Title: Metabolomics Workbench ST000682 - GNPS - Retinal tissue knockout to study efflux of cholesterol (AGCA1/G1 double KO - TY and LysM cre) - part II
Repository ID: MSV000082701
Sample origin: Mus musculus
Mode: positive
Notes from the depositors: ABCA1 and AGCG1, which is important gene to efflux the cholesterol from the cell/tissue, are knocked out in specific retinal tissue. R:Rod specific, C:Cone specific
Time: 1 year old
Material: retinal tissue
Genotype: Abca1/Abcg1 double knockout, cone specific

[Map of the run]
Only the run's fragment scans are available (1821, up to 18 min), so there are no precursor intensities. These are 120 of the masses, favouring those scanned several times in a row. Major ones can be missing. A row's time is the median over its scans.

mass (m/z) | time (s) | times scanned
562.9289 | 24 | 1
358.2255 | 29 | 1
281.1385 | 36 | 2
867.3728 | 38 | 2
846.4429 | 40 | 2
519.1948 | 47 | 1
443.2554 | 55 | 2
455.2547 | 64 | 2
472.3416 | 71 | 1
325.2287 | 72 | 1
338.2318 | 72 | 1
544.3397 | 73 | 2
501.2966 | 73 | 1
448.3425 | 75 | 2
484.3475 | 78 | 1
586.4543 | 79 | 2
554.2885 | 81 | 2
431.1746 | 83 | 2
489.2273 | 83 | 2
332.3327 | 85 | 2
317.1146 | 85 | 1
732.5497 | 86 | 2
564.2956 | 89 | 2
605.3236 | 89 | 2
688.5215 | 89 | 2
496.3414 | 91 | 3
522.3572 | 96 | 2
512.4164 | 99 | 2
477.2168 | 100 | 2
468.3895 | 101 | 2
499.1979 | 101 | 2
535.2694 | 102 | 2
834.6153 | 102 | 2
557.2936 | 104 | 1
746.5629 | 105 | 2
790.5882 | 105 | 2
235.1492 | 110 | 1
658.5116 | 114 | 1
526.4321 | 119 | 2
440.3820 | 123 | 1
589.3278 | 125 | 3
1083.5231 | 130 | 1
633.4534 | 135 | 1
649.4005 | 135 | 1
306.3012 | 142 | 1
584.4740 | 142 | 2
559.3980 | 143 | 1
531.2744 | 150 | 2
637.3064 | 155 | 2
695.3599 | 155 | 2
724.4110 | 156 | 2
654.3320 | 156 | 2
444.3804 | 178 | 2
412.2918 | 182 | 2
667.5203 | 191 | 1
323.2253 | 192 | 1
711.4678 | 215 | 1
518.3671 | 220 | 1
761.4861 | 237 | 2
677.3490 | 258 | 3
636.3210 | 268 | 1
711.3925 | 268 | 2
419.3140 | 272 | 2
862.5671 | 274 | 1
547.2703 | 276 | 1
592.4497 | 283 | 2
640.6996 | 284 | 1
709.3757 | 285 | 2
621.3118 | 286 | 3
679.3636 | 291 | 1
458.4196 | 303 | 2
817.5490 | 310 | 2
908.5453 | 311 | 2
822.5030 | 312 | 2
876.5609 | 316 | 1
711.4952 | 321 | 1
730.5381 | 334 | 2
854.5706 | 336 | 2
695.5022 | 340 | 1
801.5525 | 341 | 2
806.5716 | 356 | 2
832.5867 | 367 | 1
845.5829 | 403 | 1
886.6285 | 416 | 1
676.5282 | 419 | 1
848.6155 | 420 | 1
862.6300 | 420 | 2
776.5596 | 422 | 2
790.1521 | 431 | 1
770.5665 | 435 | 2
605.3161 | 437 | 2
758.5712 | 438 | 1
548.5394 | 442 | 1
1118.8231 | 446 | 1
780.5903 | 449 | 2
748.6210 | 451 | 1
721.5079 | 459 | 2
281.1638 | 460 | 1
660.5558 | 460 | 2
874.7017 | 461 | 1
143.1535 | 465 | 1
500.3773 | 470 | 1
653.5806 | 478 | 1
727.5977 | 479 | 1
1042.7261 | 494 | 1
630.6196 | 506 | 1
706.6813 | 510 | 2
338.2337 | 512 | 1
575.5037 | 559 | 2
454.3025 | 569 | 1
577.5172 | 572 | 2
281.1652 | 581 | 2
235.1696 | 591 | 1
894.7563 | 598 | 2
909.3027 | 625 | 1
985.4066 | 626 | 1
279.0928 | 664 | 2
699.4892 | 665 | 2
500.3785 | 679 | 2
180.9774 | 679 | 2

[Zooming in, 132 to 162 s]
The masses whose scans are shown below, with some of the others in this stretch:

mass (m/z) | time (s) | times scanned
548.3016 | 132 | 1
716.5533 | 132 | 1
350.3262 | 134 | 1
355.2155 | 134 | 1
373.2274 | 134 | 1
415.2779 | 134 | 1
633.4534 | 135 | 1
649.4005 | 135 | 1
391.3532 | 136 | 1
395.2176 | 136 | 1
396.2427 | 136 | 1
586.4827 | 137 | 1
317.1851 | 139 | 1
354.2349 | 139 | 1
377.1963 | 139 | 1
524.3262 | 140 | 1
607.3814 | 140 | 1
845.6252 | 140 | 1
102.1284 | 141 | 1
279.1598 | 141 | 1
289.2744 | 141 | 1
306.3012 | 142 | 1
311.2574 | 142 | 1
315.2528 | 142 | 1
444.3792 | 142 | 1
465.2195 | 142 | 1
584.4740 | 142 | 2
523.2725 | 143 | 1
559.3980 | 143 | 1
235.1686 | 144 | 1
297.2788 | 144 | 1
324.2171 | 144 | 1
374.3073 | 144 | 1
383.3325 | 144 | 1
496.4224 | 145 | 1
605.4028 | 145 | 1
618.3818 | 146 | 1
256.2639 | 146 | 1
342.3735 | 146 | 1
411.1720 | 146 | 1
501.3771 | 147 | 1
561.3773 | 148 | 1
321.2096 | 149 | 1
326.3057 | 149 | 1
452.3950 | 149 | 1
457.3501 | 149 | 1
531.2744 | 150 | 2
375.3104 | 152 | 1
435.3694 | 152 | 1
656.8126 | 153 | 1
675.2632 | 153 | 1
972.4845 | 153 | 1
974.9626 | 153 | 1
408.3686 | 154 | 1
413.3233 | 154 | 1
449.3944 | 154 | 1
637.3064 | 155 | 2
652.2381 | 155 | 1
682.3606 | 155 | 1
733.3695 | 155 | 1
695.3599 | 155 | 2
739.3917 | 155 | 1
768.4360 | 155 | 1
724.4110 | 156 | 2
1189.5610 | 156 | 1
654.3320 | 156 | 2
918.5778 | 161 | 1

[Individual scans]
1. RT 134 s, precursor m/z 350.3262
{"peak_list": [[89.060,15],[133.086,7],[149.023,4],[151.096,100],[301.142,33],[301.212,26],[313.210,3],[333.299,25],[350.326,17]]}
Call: C19H44NO4+; most likely C19H40O4 as [M+NH4]+. No structure assigned.
Chance of each structure for C19H40O4 [M+NH4]+:
2-[2-(2-tridecoxyethoxy)ethoxy]ethanol, CCCCCCCCCCCCCOCCOCCOCCO: 50%
something else: 50%
Peaks:
151.096 C6H15O4+
333.299 C19H41O4+ (loss of NH3)
350.326 precursor

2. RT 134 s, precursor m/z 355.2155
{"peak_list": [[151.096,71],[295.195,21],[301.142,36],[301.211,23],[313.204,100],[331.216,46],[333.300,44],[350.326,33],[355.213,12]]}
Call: Precursor loses C2H2O to 313.204, C2H4O2 to 295.195.

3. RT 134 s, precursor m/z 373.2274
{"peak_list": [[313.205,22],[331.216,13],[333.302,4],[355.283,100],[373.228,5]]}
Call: Precursor loses C2H2O to 331.216, C2H4O2 to 313.205.

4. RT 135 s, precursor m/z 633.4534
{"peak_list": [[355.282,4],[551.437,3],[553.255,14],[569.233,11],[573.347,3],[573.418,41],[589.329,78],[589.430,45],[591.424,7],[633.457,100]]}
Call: Ion formula probably C32H66NaO10+. This ion alone may not settle the call.

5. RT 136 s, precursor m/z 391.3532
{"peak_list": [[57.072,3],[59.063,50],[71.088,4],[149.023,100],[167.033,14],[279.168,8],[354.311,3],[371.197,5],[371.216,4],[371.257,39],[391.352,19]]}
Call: The ion is C21H47N2O4+. This ion alone may not settle the call.

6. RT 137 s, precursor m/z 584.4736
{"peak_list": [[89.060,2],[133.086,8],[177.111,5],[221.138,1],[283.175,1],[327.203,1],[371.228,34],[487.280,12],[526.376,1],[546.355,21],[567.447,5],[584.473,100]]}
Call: [M+NH4]+ of C30H62O9; a weak lead is CCCCCCCCCCCCCCOCCOCCOCCOCCOCCOCCOCCOCCO or something close to it. Class: Organooxygen compounds.
Chance of each structure for C30H62O9 [M+NH4]+:
CCCCCCCCCCCCCCOCCOCCOCCOCCOCCOCCOCCOCCO: 42%
CCCCCCCCCCCCC(C)OCCOCCOCCOCCOCCOCCOCCOCCO (in silico): 5%
something else: 53%
Peaks:
89.060 C4H9O2+
133.086 C6H13O3+
177.111 C8H17O4+
327.203 C14H31O8+
371.228 C16H35O9+
567.447 C30H63O9+ (loss of NH3)
584.473 precursor

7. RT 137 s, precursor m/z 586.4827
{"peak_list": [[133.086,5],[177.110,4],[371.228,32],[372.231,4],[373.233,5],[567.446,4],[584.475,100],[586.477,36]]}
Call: C30H66NO9+; most likely C30H62O9 as [M+NH4]+. No structure assigned. What was isolated is the M+2 isotope of that ion.

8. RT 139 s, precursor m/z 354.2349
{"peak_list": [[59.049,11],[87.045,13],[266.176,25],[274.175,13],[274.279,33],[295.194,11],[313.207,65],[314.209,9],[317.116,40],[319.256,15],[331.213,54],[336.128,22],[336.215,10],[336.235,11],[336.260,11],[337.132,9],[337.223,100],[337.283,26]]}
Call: By mass alone: 87.045 C4H7O2+, 59.049 C3H7O+.

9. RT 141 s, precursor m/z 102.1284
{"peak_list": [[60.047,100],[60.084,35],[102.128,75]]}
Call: Ion formula probably C6H16N+. Much of the strong signal is not assigned to this ion.

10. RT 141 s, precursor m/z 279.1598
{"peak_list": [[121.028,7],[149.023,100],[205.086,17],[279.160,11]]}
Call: [M+H]+ of C16H22O4; a weak lead is Dibutyl phthalate, CCCCOC(=O)c1ccccc1C(=O)OCCCC or something close to it.
Chance of each structure for C16H22O4 [M+H]+:
Dibutyl phthalate, CCCCOC(=O)c1ccccc1C(=O)OCCCC: 41%
Octyl hydrogen phthalate, CCCCCCCCOC(=O)c1ccccc1C(=O)O: 9%
Butyl isobutyl phthalate, CCCCOC(=O)c1ccccc1C(=O)OCC(C)C: 7%
Diisobutyl phthalate, CC(C)COC(=O)c1ccccc1C(=O)OCC(C)C: 6%
something else: 37%
Peaks:
121.028 C7H5O2+
149.023 C8H5O3+
205.086 C12H13O3+ (loss of C4H10O)
279.160 precursor

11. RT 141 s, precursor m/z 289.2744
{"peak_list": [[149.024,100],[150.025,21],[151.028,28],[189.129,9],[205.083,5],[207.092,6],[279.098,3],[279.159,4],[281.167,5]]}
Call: Ion formula probably C17H37O3+. This ion alone may not settle the call.

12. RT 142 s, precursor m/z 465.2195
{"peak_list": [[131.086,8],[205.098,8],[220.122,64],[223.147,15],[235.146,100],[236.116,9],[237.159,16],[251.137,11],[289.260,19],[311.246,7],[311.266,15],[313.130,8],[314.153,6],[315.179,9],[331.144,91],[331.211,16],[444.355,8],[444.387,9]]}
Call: By mass alone: 131.086 C10H11+.

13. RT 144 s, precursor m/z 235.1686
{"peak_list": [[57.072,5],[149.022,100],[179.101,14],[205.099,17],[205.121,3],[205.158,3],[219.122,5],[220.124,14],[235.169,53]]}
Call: C15H23O2+; most likely C15H22O2 as [M+H]+. No structure assigned. Much of the strong signal is not assigned to this ion.

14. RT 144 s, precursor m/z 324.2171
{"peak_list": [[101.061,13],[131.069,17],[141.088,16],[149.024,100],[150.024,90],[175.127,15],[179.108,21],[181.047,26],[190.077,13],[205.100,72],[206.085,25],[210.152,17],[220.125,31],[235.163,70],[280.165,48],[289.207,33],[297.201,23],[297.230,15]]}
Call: Ion formula probably C18H30NO4+. Much of the strong signal is not assigned to this ion.

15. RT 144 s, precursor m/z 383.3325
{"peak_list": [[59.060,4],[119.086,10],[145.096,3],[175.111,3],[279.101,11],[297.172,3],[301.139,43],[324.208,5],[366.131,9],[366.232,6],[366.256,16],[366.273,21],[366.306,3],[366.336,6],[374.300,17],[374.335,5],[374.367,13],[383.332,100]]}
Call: By mass alone: 145.096 C6H13N2O2+, 119.086 C9H11+, 59.060 C2H7N2+.

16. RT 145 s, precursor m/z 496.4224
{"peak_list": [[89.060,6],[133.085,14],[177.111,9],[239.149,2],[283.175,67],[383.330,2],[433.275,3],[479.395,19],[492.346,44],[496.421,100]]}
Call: C26H58NO7+; most likely C26H54O7 as [M+NH4]+. No structure assigned.
Peaks:
283.175 C12H27O7+
479.395 C26H55O7+ (loss of NH3)
496.421 precursor

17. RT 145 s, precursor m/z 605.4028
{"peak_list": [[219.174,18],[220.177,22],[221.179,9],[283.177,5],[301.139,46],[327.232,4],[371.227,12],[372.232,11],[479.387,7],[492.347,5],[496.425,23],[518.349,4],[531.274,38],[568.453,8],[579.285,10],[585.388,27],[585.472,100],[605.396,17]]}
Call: Comes out with scan 6, and together they fit one molecule, C30H62O9, as [M+NH4]+ there and [M+K]+ here. So this ion is probably C30H62KO9+.

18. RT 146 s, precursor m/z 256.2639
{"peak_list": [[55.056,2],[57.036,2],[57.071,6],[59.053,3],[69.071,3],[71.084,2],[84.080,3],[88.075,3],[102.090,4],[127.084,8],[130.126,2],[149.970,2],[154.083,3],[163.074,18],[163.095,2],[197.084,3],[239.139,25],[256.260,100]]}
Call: By mass alone: 88.075 C4H10NO+, 84.080 C5H10N+.

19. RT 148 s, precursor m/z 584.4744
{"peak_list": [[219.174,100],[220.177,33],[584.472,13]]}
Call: C30H66NO9+; most likely C30H62O9 as [M+NH4]+. No structure assigned. This scan alone may not settle the call.
Chance of each structure for C30H62O9 [M+NH4]+:
CCCCCCCCCCCCCCOCCOCCOCCOCCOCCOCCOCCOCCO: 31%
CCCCCCCCCCCCC(C)OCCOCCOCCOCCOCCOCCOCCOCCO (in silico): 3%
something else: 66%
Peaks:
219.174 C15H23O+
584.472 precursor

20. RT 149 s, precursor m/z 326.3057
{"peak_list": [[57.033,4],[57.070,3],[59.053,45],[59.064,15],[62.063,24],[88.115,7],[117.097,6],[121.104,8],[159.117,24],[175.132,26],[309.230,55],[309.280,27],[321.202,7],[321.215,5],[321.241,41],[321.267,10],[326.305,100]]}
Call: The ion is C20H40NO2+.

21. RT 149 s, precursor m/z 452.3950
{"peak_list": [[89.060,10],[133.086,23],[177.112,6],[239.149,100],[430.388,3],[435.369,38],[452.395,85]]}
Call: C24H54NO6+; most likely C24H50O6 as [M+NH4]+. No structure assigned.
Chance of each structure for C24H50O6 [M+NH4]+:
CCCCCCCCCCCCCCOCCOCCOCCOCCOCCO: 43%
CCCCCCCCCCCCC(C)OCCOCCOCCOCCOCCO (in silico): 5%
something else: 52%
Peaks:
239.149 C10H23O6+
435.369 C24H51O6+ (loss of NH3)
452.395 precursor

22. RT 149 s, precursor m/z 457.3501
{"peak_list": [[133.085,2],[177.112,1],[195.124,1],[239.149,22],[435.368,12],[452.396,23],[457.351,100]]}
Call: Appears at about the same time as scan 21, and the two masses fit one molecule, C24H50O6, as [M+NH4]+ there and [M+Na]+ here. The ion is then C24H50NaO6+.

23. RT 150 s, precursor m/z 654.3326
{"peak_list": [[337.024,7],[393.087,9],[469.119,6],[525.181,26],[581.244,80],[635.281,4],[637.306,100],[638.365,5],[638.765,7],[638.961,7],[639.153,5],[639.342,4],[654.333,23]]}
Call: Tentatively CC(C)(C)c1ccc(OP2(=O)OCC3(CO2)COP(=O)(Oc2ccc(C(C)(C)C)cc2C(C)(C)C)OC3)c(C(C)(C)C)c1 (C33H50O8P2, [M+NH4]+).
Chance of each structure for C33H50O8P2 [M+NH4]+:
CC(C)(C)c1ccc(OP2(=O)OCC3(CO2)COP(=O)(Oc2ccc(C(C)(C)C)cc2C(C)(C)C)OC3)c(C(C)(C)C)c1: 63%
something else: 37%
Peaks:
393.087 C15H23O8P2+
469.119 C21H27O8P2+
525.181 C25H35O8P2+
581.244 C29H43O8P2+ (loss of C4H11N)
637.306 C33H51O8P2+ (loss of NH3)
654.333 precursor

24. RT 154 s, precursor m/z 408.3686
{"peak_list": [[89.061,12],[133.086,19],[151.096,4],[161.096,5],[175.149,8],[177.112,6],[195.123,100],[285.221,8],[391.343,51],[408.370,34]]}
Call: [M+NH4]+ of C22H46O5; a weak lead is 2-[2-[2-(2-tetradecoxyethoxy)ethoxy]ethoxy]ethanol, CCCCCCCCCCCCCCOCCOCCOCCOCCO or something close to it.
Peaks:
175.149 C13H19+
195.123 C8H19O5+
391.343 C22H47O5+ (loss of NH3)
408.370 precursor

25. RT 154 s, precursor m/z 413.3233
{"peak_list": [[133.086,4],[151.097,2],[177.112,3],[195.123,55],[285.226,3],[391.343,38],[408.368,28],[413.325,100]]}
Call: Appears at about the same time as scan 24, and together they fit one molecule, C22H46O5, as [M+NH4]+ there and [M+Na]+ here. The ion is then C22H46NaO5+.

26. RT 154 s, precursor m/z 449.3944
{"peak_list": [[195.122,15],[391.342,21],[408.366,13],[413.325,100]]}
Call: The ion is C24H53N2O5+. This ion alone may not settle the call. Much of the strong signal is not assigned to this ion.

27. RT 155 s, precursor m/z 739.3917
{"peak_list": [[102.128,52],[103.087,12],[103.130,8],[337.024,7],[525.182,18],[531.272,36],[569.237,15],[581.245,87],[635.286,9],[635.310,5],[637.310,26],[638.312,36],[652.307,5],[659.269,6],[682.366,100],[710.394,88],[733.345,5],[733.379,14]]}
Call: By mass alone: 103.087 C4H11N2O+, 102.128 C6H16N+.

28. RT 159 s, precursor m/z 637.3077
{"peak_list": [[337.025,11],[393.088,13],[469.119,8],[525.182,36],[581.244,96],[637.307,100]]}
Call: Appears at about the same time as scan 23, and together they fit one molecule, C33H50O8P2, as [M+NH4]+ there and [M+H]+ here. The ion is then C33H51O8P2+.
Peaks:
393.088 C15H23O8P2+
469.119 C21H27O8P2+
525.182 C25H35O8P2+
581.244 C29H43O8P2+ (loss of C4H8)
637.307 precursor

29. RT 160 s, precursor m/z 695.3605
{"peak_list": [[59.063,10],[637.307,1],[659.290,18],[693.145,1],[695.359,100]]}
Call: Ion formula probably C35H57N2O8P2+. This ion alone may not settle the call.

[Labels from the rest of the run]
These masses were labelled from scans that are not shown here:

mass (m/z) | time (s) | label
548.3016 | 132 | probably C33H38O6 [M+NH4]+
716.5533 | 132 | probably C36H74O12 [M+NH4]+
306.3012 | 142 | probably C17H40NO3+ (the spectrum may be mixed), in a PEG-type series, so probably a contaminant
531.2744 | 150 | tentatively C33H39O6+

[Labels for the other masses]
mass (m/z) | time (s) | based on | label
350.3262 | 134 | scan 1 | probably C19H40O4 [M+NH4]+, in a PEG-type series, so probably a contaminant
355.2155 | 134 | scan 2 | unknown
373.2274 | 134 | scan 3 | unknown
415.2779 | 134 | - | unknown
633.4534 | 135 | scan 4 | tentatively C32H66NaO10+
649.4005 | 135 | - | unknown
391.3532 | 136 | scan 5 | probably C21H47N2O4+
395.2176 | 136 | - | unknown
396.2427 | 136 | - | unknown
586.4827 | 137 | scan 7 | perhaps an isotope peak of C30H66NO9+
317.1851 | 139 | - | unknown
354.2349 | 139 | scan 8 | unknown
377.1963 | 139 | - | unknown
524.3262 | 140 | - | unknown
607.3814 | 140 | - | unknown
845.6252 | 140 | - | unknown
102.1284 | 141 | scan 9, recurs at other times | tentatively C6H16N+ (the spectrum may be mixed) (perhaps background, or a peak's tail)
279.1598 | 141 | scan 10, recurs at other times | tentatively Dibutyl phthalate or an isomer, C16H22O4 [M+H]+, usually a lab contaminant (perhaps background, or a peak's tail)
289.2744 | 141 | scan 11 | tentatively C17H37O3+
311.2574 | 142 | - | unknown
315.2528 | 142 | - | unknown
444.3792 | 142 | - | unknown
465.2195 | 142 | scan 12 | unknown
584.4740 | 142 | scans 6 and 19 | tentatively CCCCCCCCCCCCCCOCCOCCOCCOCCOCCOCCOCCOCCO or an isomer, C30H62O9 [M+NH4]+, usually a lab contaminant
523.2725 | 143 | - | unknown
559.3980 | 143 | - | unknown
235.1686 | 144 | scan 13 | probably C15H22O2 [M+H]+ (the spectrum may be mixed)
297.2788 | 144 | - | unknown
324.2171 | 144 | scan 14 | tentatively C18H30NO4+ (the spectrum may be mixed)
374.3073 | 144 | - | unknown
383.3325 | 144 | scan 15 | unknown
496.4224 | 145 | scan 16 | probably C26H54O7 [M+NH4]+, in a PEG-type series, so probably a contaminant
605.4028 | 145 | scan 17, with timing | probably [M+K]+ of the molecule that gives 584.4740 (tentatively CCCCCCCCCCCCCCOCCOCCOCCOCCOCCOCCOCCOCCO or an isomer), usually a lab contaminant
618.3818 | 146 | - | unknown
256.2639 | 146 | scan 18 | unknown
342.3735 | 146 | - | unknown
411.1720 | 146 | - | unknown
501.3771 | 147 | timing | probably [M+Na]+ of the molecule that gives 496.4224 (C26H54O7), in a PEG-type series, so probably a contaminant
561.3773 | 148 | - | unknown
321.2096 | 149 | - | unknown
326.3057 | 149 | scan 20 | probably C20H40NO2+
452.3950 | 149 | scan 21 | probably C24H50O6 [M+NH4]+, in a PEG-type series, so probably a contaminant
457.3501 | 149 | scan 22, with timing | probably [M+Na]+ of the molecule that gives 452.3950 (C24H50O6), in a PEG-type series, so probably a contaminant
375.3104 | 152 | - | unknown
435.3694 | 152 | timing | probably [M+H]+ of the molecule that gives 452.3950 (C24H50O6), in a PEG-type series, so probably a contaminant
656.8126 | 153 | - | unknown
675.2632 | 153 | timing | probably [M+K]+ of the molecule that gives 654.3320 (C33H50O8P2), usually a lab contaminant
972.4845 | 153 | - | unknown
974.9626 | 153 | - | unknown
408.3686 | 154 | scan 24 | tentatively 2-[2-[2-(2-tetradecoxyethoxy)ethoxy]ethoxy]ethanol or an isomer, C22H46O5 [M+NH4]+, usually a lab contaminant
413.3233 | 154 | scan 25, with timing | probably [M+Na]+ of the molecule that gives 408.3686 (C22H46O5), usually a lab contaminant
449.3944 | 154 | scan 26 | probably C24H53N2O5+ (the spectrum may be mixed)
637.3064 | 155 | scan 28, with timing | probably [M+H]+ of the molecule that gives 654.3320 (C33H50O8P2), usually a lab contaminant
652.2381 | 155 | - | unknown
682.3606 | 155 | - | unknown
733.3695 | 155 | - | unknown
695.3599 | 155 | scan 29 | tentatively C35H57N2O8P2+
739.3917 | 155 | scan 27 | unknown
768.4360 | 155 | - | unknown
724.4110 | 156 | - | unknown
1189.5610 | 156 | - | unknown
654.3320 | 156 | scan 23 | tentatively CC(C)(C)c1ccc(OP2(=O)OCC3(CO2)COP(=O)(Oc2ccc(C(C)(C)C)cc2C(C)(C)C)OC3)c(C(C)(C)C)c1, C33H50O8P2 [M+NH4]+, usually a lab contaminant
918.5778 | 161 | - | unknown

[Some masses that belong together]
- At 142 s, 2 masses probably come from one molecule, tentatively CCCCCCCCCCCCCCOCCOCCOCCOCCOCCOCCOCCOCCO or an isomer (C30H62O9), usually a lab contaminant: 584.4740 [M+NH4]+ and 605.4028 [M+K]+.
- At 145 s, 2 masses probably come from one molecule, C26H54O7, in a PEG-type series, so probably a contaminant: 496.4224 [M+NH4]+ and 501.3771 [M+Na]+.
- At 149 s, 3 masses probably come from one molecule, C24H50O6, in a PEG-type series, so probably a contaminant: 452.3950 [M+NH4]+, 435.3694 [M+H]+ and 457.3501 [M+Na]+.
- At 154 s, 2 masses probably come from one molecule, tentatively 2-[2-[2-(2-tetradecoxyethoxy)ethoxy]ethoxy]ethanol or an isomer (C22H46O5), usually a lab contaminant: 408.3686 [M+NH4]+ and 413.3233 [M+Na]+.
- At 156 s, 3 masses probably come from one molecule, tentatively CC(C)(C)c1ccc(OP2(=O)OCC3(CO2)COP(=O)(Oc2ccc(C(C)(C)C)cc2C(C)(C)C)OC3)c(C(C)(C)C)c1 (C33H50O8P2), usually a lab contaminant: 654.3320 [M+NH4]+, 637.3064 [M+H]+ and 675.2632 [M+K]+.